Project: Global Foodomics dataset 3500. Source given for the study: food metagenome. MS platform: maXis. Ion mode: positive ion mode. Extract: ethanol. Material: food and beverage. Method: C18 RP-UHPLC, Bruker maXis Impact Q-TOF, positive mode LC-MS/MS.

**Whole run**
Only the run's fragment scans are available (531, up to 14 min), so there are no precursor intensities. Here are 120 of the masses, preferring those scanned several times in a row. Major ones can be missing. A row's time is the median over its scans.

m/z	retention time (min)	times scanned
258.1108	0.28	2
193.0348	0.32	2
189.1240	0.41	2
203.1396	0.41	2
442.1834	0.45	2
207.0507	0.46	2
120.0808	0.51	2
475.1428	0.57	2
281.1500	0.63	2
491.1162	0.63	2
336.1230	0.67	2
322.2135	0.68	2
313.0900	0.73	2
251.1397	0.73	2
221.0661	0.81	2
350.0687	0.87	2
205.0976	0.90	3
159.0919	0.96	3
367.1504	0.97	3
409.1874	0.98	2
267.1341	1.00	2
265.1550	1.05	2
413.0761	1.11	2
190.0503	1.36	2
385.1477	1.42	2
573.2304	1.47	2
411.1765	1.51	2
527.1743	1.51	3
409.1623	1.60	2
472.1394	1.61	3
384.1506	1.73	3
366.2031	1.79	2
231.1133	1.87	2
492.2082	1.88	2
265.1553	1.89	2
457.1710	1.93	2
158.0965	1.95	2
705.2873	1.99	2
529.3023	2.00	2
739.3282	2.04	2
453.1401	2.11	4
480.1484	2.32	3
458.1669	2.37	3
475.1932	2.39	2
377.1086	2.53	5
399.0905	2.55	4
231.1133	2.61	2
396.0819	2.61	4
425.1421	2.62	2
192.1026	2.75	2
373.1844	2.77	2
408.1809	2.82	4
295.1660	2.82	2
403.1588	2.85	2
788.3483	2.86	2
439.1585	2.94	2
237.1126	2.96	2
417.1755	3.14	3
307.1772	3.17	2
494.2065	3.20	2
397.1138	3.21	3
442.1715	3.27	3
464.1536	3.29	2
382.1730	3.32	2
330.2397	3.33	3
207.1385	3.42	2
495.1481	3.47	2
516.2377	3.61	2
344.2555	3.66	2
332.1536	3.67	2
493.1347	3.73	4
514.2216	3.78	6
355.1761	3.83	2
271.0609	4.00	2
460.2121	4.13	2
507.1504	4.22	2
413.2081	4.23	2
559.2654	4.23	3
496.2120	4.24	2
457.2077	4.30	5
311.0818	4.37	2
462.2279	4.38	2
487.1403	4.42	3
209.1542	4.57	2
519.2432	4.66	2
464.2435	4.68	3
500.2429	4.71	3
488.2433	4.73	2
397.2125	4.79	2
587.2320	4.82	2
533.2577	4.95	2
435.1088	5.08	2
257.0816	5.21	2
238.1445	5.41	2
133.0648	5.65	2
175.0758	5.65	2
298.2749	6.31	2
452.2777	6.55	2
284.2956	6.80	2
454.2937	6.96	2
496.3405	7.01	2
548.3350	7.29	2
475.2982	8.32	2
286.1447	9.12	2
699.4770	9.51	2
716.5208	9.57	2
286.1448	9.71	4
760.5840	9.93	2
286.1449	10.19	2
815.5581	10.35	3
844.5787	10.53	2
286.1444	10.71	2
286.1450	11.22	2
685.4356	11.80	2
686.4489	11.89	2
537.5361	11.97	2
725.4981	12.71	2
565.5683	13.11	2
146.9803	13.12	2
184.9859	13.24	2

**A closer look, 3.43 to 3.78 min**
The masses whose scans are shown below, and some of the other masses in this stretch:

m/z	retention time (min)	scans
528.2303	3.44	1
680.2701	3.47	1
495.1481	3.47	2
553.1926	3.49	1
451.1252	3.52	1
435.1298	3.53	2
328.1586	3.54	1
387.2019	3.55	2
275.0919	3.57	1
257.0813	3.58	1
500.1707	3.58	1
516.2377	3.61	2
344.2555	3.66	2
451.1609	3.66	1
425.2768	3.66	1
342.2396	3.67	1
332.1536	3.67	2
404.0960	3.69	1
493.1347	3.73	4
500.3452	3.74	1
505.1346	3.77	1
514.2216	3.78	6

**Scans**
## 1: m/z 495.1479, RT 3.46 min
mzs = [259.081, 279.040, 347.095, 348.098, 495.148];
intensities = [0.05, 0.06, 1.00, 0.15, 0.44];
Tentatively 1-O-Cinnamoyl-gentiobiose, O=C(C=Cc1ccccc1)OC1OC(COC2OC(CO)C(O)C(O)C2O)C(O)C(O)C1O or a related isomer (C21H28O12, [M+Na]+). (p = 0.63). Class: Cinnamic acids and derivatives.
Peaks: m/z 495.148 C21H28NaO12+ precursor; m/z 347.095 C12H20NaO10+; m/z 259.081 C11H15O7+

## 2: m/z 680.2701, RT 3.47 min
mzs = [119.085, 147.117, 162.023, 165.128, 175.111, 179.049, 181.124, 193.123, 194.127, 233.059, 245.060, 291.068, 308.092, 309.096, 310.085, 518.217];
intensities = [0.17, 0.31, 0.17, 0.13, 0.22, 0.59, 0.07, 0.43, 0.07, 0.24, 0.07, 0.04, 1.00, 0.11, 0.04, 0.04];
By mass alone: 165.128 C11H17O+, 147.117 C11H15+, 119.085 C9H11+.

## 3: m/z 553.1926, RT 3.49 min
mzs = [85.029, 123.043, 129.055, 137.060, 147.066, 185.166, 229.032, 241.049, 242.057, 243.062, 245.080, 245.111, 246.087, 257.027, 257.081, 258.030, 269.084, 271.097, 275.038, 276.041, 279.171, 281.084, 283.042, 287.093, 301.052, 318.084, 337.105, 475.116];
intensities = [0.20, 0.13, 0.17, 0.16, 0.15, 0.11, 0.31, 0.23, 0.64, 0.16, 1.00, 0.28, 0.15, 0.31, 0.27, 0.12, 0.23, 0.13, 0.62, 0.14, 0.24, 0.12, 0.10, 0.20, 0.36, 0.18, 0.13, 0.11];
By mass alone: 129.055 C6H9O3+, 85.029 C4H5O2+.

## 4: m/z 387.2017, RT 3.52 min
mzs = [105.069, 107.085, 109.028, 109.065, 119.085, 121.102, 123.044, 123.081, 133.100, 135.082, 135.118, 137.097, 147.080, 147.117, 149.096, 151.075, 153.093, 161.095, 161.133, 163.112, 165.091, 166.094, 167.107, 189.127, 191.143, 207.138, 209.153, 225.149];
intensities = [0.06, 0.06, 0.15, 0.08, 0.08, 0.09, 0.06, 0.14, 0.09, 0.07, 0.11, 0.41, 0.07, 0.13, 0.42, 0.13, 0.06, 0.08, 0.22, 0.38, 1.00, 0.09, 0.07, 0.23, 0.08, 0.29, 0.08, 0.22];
Ion C19H31O8+, likely [M+H]+ of C19H30O8; structure open. (p = 0.95).
Structure candidates for C19H30O8 [M+H]+, most likely first: 0.08 CC1=C(CCC(C)OC2OC(CO)C(O)C(O)C2O)C(C)(C)CC(=O)C1=O (in silico); 0.07 CC1=C(C=CC(CO)OC2OC(CO)C(O)C(O)C2O)C(C)(C)CC(=O)C1; 0.04 CC(=O)CCC1=C(C)C(=O)C(OC2OC(CO)C(O)C(O)C2O)CC1(C)C; 0.81 not listed
Peaks: m/z 225.149 C13H21O3+; m/z 209.153 C13H21O2+; m/z 207.138 C13H19O2+; m/z 191.143 C13H19O+; m/z 189.127 C13H17O+; m/z 167.107 C10H15O2+; m/z 165.091 C10H13O2+; m/z 163.112 C11H15O+; m/z 161.133 C12H17+; m/z 161.095 C11H13O+; m/z 151.075 C9H11O2+; m/z 149.096 C10H13O+; m/z 147.117 C11H15+; m/z 147.080 C10H11O+; m/z 137.097 C9H13O+; m/z 123.081 C8H11O+; m/z 123.044 C7H7O2+; m/z 121.102 C9H13+; m/z 119.085 C9H11+; m/z 109.065 C7H9O+; m/z 109.028 C6H5O2+; m/z 107.085 C8H11+; m/z 105.069 C8H9+

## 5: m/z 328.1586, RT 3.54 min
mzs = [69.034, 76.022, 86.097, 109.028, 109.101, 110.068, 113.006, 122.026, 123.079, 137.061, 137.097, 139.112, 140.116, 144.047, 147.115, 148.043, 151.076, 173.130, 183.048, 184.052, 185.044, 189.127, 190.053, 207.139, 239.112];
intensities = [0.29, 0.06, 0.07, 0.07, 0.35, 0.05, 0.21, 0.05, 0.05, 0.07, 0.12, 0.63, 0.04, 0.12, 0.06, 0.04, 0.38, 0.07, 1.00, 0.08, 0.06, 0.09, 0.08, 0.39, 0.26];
Ion formula probably C16H26NO4S+. (p = 0.54).
Peaks: m/z 207.139 C13H19O2+; m/z 190.053 C7H12NO3S+; m/z 189.127 C13H17O+; m/z 183.048 C9H11O2S+; m/z 151.076 C9H11O2+; m/z 148.043 C5H10NO2S+; m/z 144.047 C6H10NOS+; m/z 139.112 C9H15O+; m/z 137.097 C9H13O+; m/z 113.006 C5H5OS+; m/z 109.101 C8H13+; m/z 109.028 C6H5O2+; m/z 86.097 C5H12N+; m/z 76.022 C2H6NS+; m/z 69.034 C4H5O+

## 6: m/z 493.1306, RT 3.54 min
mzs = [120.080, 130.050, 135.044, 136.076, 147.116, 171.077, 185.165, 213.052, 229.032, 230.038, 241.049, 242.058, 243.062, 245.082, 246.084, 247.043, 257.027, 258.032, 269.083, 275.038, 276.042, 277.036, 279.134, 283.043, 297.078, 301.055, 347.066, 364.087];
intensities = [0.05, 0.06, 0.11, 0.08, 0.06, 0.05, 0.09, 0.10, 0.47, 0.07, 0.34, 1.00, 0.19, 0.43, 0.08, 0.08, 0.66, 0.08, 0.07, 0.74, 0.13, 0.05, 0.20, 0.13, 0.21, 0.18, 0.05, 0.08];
By mass alone: 136.076 C8H10NO+, 130.050 C5H8NO3+.

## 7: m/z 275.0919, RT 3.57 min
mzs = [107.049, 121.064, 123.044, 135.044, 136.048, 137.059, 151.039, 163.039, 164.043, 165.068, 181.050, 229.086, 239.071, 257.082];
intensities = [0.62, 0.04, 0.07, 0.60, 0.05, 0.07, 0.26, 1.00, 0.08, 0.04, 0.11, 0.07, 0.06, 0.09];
Ion C15H15O5+, likely [M+H]+ of C15H14O5; structure open. (p = 0.97). Class: Stilbenes.
Structure candidates for C15H14O5 [M+H]+, most likely first: 0.08 2,5-dihydroxy-4-[1-(4-hydroxyphenyl)ethyl]benzoic acid, CC(c1ccc(O)cc1)c1cc(O)c(C(=O)O)cc1O; 0.07 2,4-dihydroxy-6-[2-(4-hydroxyphenyl)ethyl]benzoic acid, O=C(O)c1c(O)cc(O)cc1CCc1ccc(O)cc1 (in silico); 0.85 not listed
Peaks: m/z 257.082 C15H13O4+ (loss of H2O); m/z 239.071 C15H11O3+ (loss of 2 H2O); m/z 229.086 C14H13O3+ (loss of CH2O2); m/z 181.050 C9H9O4+ (loss of C6H6O); m/z 163.039 C9H7O3+; m/z 151.039 C8H7O3+; m/z 137.059 C8H9O2+; m/z 135.044 C8H7O2+; m/z 123.044 C7H7O2+; m/z 121.064 C8H9O+; m/z 107.049 C7H7O+

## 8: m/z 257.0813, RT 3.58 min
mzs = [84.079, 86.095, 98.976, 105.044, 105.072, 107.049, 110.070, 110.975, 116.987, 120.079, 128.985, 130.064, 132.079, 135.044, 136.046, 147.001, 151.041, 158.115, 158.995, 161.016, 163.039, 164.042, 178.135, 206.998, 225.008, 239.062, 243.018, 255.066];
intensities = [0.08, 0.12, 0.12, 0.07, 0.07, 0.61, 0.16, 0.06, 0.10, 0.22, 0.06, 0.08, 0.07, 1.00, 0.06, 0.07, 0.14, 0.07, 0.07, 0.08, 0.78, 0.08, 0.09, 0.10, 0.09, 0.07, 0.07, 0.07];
Appears at about the same time as scan 7, and the two masses fit one molecule, C15H14O5, as [M+H]+ there and [M+H-H2O]+ here. Going by this scan only: By mass alone: 107.049 C7H7O+.

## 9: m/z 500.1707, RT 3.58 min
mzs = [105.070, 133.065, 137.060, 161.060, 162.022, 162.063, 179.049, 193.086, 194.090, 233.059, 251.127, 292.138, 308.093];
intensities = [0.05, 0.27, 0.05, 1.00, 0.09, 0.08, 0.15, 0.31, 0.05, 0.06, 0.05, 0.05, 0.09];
Ion C21H30N3O9S+, likely [M+H]+ of C21H29N3O9S; structure open. (p = 0.96). Class: Carboxylic acids and derivatives.
Structure candidates for C21H29N3O9S [M+H]+, most likely first: 0.43 S-sinapylglutathione, COc1cc(C=CCSCC(NC(=O)CCC(N)C(=O)O)C(=O)NCC(=O)O)cc(OC)c1O; 0.06 sinapyl-glutathione, COc1cc(C=CCNC(CCC(=O)NC(CS)C(=O)NCC(=O)O)C(=O)O)cc(OC)c1O; 0.51 not listed
Peaks: m/z 308.093 C18H14NO4+; m/z 292.138 C12H22NO7+; m/z 193.086 C11H13O3+; m/z 162.022 C5H8NO3S+; m/z 161.060 C10H9O2+; m/z 137.060 C8H9O2+; m/z 133.065 C9H9O+; m/z 105.070 C8H9+

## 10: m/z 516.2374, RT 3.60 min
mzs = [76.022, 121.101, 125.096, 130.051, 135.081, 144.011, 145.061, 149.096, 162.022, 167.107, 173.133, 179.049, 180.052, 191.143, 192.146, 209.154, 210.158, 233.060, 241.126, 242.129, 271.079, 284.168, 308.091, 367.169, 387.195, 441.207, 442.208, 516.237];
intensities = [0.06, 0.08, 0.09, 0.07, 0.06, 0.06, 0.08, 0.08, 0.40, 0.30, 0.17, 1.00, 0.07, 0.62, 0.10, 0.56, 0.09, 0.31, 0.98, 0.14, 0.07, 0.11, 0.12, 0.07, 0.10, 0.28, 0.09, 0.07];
By mass alone: 173.133 C13H17+, 149.096 C10H13O+, 145.061 C5H9N2O3+, 135.081 C9H11O+, 130.051 C5H8NO3+, 125.096 C8H13O+, 121.101 C9H13+.

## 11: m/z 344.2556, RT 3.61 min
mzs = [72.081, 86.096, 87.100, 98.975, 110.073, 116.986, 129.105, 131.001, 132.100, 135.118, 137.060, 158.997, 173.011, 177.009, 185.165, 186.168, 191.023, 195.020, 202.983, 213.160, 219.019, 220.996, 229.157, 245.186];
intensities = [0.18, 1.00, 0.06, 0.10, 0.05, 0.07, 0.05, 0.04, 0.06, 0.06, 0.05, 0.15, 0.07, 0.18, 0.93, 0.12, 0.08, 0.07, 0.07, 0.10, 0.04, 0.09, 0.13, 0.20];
Ion C17H34N3O4+, likely [M+H]+ of C17H33N3O4; structure open. (p = 0.94). Class: Polypeptides.
Structure candidates for C17H33N3O4 [M+H]+, most likely first: 0.06 Val-Ile-Ile, CCC(C)C(NC(=O)C(NC(=O)C(N)C(C)C)C(C)CC)C(=O)O; 0.04 Val-Ile-Leu, CCC(C)C(NC(=O)C(N)C(C)C)C(=O)NC(CC(C)C)C(=O)O; 0.03 Val-Leu-Ile, CCC(C)C(NC(=O)C(CC(C)C)NC(=O)C(N)C(C)C)C(=O)O; 0.87 not listed
Peaks: m/z 245.186 C12H25N2O3+ (loss of C5H9NO); m/z 229.157 C14H19N3+•; m/z 213.160 C11H21N2O2+; m/z 185.165 C10H21N2O+; m/z 137.060 C8H9O2+; m/z 135.118 C10H15+; m/z 86.096 C5H12N+; m/z 72.081 C4H10N+

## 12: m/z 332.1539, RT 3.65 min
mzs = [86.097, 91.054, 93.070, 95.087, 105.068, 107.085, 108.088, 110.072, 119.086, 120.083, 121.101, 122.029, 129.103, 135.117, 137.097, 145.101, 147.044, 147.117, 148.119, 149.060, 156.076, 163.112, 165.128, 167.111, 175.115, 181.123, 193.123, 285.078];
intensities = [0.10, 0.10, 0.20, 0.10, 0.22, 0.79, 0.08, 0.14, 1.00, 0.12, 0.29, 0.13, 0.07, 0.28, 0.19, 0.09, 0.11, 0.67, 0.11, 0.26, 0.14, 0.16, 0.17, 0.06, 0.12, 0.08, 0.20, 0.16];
By mass alone: 163.112 C11H15O+, 147.117 C11H15+, 145.101 C11H13+, 137.097 C9H13O+, 135.117 C10H15+, 129.103 C6H13N2O+, 121.101 C9H13+, 119.086 C9H11+, 107.085 C8H11+, 93.070 C7H9+, 91.054 C7H7+.

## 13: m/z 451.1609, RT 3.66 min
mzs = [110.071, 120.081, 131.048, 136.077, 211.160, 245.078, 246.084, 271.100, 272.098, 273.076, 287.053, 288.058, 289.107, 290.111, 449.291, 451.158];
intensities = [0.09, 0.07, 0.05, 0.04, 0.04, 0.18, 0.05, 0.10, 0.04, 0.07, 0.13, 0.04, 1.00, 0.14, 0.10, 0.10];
Ion C20H28NaO10+, likely [M+Na]+ of C20H28O10; structure open. A better scan would help confirm this. (p = 0.70).
Peaks: m/z 451.158 C20H28NaO10+ precursor; m/z 289.107 C16H17O5+; m/z 287.053 C13H12NaO6+; m/z 245.078 C12H14NaO4+; m/z 131.048 C9H7O+

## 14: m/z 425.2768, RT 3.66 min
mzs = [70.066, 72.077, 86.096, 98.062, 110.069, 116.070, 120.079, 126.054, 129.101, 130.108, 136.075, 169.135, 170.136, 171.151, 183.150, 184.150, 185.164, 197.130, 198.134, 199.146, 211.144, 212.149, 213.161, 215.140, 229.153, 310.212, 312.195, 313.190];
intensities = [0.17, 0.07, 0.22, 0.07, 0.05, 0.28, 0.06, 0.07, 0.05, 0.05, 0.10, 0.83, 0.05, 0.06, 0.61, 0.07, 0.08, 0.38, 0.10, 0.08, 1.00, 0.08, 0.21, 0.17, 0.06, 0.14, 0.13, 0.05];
Ion C21H37N4O5+, likely [M+H]+ of C21H36N4O5; structure open. (p = 0.96).
Structure candidates for C21H36N4O5 [M+H]+, most likely first: 0.14 CC(C)CC(N)C(=O)N1CCCC1C(=O)NC(C(=O)N1CCCC1C(=O)O)C(C)C (in silico); 0.04 CCC(C)C(N)C(=O)N1CCCC1C(=O)NC(C(=O)N1CCCC1C(=O)O)C(C)C (in silico); 0.82 not listed
Peaks: m/z 313.190 C19H25N2O2+; m/z 310.212 C16H28N3O3+; m/z 211.144 C11H19N2O2+; m/z 185.164 C10H21N2O+; m/z 183.150 C10H19N2O+; m/z 136.075 C8H10NO+; m/z 126.054 C6H8NO2+; m/z 116.070 C5H10NO2+; m/z 86.096 C5H12N+; m/z 70.066 C4H8N+

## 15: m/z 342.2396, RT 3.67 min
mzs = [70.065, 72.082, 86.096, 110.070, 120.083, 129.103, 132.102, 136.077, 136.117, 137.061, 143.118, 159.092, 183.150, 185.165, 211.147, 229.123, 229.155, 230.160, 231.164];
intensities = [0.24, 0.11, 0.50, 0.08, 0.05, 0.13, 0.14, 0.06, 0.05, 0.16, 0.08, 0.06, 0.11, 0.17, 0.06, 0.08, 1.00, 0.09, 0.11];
[M+H]+ of C17H31N3O4. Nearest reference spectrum diprotin A, CCC(C)C(N)C(=O)N1CCCC1C(=O)NC(C(=O)O)C(C)CC; the fit is partial, so an isomer is as likely. Belongs to Organic acids and derivatives > Carboxylic acids and derivatives.
Peaks: m/z 229.155 C11H21N2O3+; m/z 211.147 C16H19+; m/z 183.150 C10H19N2O+; m/z 132.102 C6H14NO2+; m/z 129.103 C6H13N2O+; m/z 86.096 C5H12N+; m/z 70.065 C4H8N+

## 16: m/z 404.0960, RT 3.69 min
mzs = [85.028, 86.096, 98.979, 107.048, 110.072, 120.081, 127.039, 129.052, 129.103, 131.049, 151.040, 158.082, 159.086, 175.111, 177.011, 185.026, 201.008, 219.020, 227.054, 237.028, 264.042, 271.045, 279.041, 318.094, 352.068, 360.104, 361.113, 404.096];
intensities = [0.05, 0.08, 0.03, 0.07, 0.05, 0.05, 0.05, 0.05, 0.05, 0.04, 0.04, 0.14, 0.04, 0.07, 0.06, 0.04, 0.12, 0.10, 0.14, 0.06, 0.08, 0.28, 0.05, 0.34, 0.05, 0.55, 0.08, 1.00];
Losses from the precursor: CO2 to 360.104, C3H2O3 to 318.094. By mass alone: 158.082 C7H12NO3+, 127.039 C6H7O3+, 120.081 C8H10N+, 86.096 C5H12N+, 85.028 C4H5O2+.

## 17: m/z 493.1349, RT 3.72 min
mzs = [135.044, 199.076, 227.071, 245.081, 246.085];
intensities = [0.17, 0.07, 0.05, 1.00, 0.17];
Ion formula probably C23H25O12+. (p = 0.89).
Peaks: m/z 245.081 C14H13O4+; m/z 227.071 C14H11O3+; m/z 135.044 C8H7O2+

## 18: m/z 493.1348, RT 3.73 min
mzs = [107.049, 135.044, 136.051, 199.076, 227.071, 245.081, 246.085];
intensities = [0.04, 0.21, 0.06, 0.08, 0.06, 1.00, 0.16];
Ion formula probably C23H25O12+. (p = 0.89).
Peaks: m/z 245.081 C14H13O4+; m/z 227.071 C14H11O3+; m/z 199.076 C13H11O2+; m/z 135.044 C8H7O2+; m/z 107.049 C7H7O+

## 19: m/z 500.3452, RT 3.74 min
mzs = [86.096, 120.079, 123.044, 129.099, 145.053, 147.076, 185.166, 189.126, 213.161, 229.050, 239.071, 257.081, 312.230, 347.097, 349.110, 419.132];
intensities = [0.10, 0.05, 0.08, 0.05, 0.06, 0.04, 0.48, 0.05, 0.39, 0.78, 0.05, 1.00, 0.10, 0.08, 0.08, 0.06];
Ion C24H46N5O6+, likely [M+H]+ of C24H45N5O6; structure open. A better scan would help confirm this. (p = 0.86).
Peaks: m/z 257.081 C15H13O4+; m/z 239.071 C15H11O3+; m/z 147.076 C5H11N2O3+; m/z 123.044 C7H7O2+; m/z 86.096 C5H12N+

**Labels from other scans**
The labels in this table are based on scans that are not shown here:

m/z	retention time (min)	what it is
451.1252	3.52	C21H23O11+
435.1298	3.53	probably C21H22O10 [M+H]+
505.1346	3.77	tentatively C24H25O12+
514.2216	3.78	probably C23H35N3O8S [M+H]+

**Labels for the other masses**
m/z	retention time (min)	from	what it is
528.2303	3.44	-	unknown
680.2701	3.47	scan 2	unknown
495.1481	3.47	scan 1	tentatively 1-O-Cinnamoyl-gentiobiose or an isomer, C21H28O12 [M+Na]+
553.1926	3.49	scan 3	unknown
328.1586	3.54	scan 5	tentatively C16H26NO4S+
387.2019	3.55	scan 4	probably C19H30O8 [M+H]+
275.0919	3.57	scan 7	probably C15H14O5 [M+H]+
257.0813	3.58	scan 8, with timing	probably [M+H-H2O]+ of the molecule that gives 275.0919 (C15H14O5)
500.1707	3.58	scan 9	probably C21H29N3O9S [M+H]+
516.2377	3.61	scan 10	unknown
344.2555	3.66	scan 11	probably C17H33N3O4 [M+H]+
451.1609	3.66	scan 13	probably C20H28O10 [M+Na]+
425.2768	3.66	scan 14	probably C21H36N4O5 [M+H]+
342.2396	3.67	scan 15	tentatively diprotin A or an isomer, C17H31N3O4 [M+H]+
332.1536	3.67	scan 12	unknown
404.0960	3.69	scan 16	unknown
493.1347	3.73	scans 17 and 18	tentatively C23H25O12+
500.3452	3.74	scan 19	probably C24H45N5O6 [M+H]+

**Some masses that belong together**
- At 3.57 min, 2 masses probably come from one molecule, C15H14O5: 275.0919 [M+H]+ and 257.0813 [M+H-H2O]+.